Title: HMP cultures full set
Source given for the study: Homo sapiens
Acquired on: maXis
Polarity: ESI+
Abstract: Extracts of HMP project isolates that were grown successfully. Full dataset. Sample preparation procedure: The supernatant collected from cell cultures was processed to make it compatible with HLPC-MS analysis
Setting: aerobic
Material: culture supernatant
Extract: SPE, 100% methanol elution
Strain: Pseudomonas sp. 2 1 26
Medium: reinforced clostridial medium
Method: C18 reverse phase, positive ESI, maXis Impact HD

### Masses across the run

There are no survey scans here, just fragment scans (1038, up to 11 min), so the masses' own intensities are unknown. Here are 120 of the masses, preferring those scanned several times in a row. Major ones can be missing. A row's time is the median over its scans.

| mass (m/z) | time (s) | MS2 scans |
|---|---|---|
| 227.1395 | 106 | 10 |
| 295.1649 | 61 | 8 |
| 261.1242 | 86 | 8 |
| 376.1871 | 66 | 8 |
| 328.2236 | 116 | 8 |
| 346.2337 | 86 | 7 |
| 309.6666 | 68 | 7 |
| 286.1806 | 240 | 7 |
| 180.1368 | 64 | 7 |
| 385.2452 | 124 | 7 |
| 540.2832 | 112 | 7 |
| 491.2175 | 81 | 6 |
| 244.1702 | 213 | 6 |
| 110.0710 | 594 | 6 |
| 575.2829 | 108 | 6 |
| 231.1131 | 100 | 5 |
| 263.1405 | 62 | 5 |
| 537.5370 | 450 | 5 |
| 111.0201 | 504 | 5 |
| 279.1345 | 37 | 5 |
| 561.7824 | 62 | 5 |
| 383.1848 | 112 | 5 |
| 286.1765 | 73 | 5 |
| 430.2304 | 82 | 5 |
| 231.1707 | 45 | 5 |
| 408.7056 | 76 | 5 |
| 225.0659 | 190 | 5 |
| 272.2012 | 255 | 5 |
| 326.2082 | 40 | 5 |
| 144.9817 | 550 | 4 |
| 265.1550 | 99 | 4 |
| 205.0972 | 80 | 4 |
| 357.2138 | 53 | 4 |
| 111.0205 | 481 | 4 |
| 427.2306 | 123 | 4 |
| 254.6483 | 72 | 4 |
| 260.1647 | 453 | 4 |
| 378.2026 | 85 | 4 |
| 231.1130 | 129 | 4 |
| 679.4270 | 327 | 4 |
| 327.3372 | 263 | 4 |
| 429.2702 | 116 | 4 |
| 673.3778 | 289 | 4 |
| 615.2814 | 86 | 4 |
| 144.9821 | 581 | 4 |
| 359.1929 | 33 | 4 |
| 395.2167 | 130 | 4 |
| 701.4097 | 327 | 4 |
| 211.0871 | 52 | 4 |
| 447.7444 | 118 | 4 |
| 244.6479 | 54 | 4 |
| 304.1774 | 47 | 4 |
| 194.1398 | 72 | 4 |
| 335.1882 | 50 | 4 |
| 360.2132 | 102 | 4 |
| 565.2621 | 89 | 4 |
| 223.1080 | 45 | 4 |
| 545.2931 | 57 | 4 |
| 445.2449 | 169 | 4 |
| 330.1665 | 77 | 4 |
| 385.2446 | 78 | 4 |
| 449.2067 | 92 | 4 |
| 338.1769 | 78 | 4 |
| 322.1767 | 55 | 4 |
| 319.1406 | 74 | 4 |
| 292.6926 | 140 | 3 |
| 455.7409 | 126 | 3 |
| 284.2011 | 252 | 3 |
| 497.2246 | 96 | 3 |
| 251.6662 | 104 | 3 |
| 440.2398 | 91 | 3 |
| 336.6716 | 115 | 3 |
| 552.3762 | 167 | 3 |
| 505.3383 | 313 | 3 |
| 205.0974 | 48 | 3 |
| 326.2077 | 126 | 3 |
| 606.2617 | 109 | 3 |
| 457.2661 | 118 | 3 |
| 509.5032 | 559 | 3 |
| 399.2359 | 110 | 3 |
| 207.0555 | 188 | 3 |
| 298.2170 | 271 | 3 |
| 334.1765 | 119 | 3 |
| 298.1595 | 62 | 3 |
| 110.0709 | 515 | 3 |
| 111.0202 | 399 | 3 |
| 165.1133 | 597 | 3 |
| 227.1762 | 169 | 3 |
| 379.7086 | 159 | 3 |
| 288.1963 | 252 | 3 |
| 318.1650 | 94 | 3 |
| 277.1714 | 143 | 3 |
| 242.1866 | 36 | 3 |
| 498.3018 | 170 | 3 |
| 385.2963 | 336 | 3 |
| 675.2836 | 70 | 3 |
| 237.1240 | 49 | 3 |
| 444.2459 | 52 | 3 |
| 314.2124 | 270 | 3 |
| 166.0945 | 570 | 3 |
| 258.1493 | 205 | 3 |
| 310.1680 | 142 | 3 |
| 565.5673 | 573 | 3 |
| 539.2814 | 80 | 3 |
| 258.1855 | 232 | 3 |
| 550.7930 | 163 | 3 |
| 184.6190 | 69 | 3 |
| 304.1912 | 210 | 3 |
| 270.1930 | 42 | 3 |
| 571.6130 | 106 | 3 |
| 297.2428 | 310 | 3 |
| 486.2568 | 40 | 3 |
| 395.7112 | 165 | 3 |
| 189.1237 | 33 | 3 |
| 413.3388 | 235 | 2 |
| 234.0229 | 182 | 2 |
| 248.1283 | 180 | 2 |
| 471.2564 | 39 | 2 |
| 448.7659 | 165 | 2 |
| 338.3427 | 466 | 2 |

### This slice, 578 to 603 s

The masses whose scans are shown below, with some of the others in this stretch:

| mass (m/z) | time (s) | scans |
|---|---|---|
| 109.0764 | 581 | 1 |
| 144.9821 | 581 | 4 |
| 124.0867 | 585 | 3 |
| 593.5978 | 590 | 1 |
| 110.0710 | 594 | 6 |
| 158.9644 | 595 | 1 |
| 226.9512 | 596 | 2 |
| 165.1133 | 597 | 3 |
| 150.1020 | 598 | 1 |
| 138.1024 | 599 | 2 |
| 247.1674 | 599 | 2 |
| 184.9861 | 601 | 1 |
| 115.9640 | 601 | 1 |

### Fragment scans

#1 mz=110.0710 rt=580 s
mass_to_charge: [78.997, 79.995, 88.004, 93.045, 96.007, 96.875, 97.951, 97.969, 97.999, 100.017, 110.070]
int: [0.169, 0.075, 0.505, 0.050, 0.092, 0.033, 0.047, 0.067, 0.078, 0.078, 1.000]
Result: Tentative composition C5H8N3+.

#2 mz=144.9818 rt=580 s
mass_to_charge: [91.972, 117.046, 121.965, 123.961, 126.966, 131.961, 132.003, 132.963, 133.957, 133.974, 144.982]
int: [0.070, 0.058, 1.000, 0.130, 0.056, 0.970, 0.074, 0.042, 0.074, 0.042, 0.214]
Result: Likely inorganic or metal-containing ion.

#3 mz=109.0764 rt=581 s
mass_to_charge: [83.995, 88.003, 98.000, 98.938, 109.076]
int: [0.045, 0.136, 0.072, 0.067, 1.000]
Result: Tentative composition C6H9N2+. This scan alone may not settle the call.

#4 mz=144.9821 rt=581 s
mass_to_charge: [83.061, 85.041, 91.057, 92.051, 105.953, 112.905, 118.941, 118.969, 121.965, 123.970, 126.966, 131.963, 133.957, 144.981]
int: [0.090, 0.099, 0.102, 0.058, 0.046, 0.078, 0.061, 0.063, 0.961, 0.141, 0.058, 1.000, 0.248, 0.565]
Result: Tentative composition C2H7ClO3P+. This scan alone may not settle the call. Some main peaks are unassigned, so the spectrum may be mixed.

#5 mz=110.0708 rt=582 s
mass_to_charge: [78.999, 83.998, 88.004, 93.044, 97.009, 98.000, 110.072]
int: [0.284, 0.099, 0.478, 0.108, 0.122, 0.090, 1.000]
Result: Likely formula C5H7N3 ([M+H]+, ion C5H8N3+).

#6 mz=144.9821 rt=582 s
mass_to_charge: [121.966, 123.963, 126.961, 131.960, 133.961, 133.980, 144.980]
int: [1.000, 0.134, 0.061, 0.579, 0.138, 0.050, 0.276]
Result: Likely inorganic or metal-containing ion.

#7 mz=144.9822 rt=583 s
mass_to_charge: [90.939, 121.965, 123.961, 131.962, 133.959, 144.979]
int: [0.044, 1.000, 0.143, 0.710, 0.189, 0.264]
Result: Likely inorganic or metal-containing ion.

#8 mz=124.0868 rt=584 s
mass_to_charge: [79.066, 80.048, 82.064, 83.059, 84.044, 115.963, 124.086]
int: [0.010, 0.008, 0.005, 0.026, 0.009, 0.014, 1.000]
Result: Tentative composition C6H10N3+.

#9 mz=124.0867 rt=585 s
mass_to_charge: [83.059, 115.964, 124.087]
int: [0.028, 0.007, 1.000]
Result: Ion formula C6H10N3+; adduct and structure open. This scan alone may not settle the call.

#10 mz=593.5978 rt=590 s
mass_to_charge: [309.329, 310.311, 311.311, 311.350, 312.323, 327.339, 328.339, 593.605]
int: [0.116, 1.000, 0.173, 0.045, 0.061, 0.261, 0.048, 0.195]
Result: [M+H]+ of C38H76N2O2; a weak lead is CCCCCCCCCCCCCCCCCC(=O)NCCNC(=O)CCCCCCCCCCCCCCCCC or something close to it. This scan alone may not settle the call.
Peaks: 310.311 = C20H40NO+

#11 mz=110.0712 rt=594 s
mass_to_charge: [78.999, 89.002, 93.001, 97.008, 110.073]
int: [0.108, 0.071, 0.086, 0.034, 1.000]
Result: Tentative composition C5H8N3+.

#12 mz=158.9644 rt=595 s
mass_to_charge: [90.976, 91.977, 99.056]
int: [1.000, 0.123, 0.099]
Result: Likely salt cluster ion. This scan alone may not settle the call.

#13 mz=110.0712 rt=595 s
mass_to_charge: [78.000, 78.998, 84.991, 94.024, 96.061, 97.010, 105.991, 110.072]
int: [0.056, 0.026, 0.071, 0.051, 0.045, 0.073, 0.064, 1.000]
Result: Ion formula C5H8N3+; adduct and structure open. This scan alone may not settle the call.

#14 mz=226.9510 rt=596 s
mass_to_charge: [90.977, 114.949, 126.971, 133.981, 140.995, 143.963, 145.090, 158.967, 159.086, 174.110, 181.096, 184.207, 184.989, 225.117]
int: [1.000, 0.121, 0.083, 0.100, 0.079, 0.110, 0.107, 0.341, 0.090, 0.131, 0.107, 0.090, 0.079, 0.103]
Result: Likely salt cluster ion. This scan alone may not settle the call.

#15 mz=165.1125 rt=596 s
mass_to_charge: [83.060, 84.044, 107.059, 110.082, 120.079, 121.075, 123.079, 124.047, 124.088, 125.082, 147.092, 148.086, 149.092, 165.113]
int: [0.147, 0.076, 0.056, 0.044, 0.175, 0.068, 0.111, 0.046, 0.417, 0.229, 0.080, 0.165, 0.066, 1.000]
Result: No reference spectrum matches. No confident formula. Mass differences fit NH3 to 148.086. Small ions: 148.086 C8H10N3+, 125.082 C5H9N4+.

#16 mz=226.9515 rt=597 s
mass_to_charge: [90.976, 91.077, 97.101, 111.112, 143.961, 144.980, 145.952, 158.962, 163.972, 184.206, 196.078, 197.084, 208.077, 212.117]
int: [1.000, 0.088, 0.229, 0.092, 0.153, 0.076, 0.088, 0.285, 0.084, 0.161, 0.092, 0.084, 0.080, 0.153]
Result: Likely salt cluster ion. This scan alone may not settle the call.

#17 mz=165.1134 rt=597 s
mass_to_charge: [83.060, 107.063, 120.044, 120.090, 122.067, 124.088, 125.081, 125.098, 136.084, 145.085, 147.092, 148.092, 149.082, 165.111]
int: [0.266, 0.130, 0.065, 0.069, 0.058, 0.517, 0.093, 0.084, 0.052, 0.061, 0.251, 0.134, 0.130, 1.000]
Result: Possibly a dimer of the ion at 83.060. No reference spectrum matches. No confident formula. Small ions: 149.082 C7H9N4+.

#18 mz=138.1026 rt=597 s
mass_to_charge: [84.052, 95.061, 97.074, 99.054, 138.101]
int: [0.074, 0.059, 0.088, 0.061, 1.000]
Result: Ion formula C7H12N3+; adduct and structure open.

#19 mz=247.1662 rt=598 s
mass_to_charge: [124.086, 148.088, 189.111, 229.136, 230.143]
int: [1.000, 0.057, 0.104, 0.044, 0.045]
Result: Ion formula C12H19N6+; adduct and structure open. This scan alone may not settle the call.
Peaks: 124.086 = C6H10N3+

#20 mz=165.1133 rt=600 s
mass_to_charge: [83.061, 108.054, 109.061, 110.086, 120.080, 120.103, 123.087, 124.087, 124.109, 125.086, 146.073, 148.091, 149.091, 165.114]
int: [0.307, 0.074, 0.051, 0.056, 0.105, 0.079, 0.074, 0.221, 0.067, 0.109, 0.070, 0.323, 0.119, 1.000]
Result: Ion formula C8H13N4+; adduct and structure open. This scan alone may not settle the call.

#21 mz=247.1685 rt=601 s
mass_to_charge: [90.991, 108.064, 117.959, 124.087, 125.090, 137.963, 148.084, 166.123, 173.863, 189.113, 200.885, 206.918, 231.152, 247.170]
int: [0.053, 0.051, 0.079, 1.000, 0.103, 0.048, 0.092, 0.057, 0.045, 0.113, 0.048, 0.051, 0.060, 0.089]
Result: Tentative composition C16H23O2+. This scan alone may not settle the call.

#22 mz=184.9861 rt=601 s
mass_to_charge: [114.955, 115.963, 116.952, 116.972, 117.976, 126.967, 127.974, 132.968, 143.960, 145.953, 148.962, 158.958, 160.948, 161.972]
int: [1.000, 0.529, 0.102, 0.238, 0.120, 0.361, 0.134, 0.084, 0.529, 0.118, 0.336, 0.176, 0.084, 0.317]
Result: Likely inorganic or metal-containing ion.

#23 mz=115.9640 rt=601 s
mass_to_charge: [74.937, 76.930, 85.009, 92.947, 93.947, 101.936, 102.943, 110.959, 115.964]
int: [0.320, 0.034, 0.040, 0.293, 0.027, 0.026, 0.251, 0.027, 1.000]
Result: Likely inorganic or metal-containing ion.

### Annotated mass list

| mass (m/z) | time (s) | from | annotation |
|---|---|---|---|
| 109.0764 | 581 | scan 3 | tentatively C6H9N2+ |
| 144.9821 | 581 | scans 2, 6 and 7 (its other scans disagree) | probably an inorganic or metal-containing ion |
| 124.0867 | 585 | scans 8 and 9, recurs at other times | tentatively C6H10N3+ (perhaps background, or a peak's tail) |
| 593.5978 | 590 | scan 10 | tentatively CCCCCCCCCCCCCCCCCC(=O)NCCNC(=O)CCCCCCCCCCCCCCCCC or an isomer, C38H76N2O2 [M+H]+, usually a lab contaminant |
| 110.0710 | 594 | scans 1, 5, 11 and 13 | probably C5H7N3 [M+H]+ |
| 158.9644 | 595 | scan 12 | probably a salt cluster ion |
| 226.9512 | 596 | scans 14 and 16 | probably a salt cluster ion |
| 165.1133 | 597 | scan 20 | probably C8H13N4+ |
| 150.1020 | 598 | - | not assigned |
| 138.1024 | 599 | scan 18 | probably C7H12N3+ |
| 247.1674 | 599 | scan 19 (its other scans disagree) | probably C12H19N6+ |
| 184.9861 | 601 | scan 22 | probably an inorganic or metal-containing ion |
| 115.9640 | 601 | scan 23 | probably an inorganic or metal-containing ion |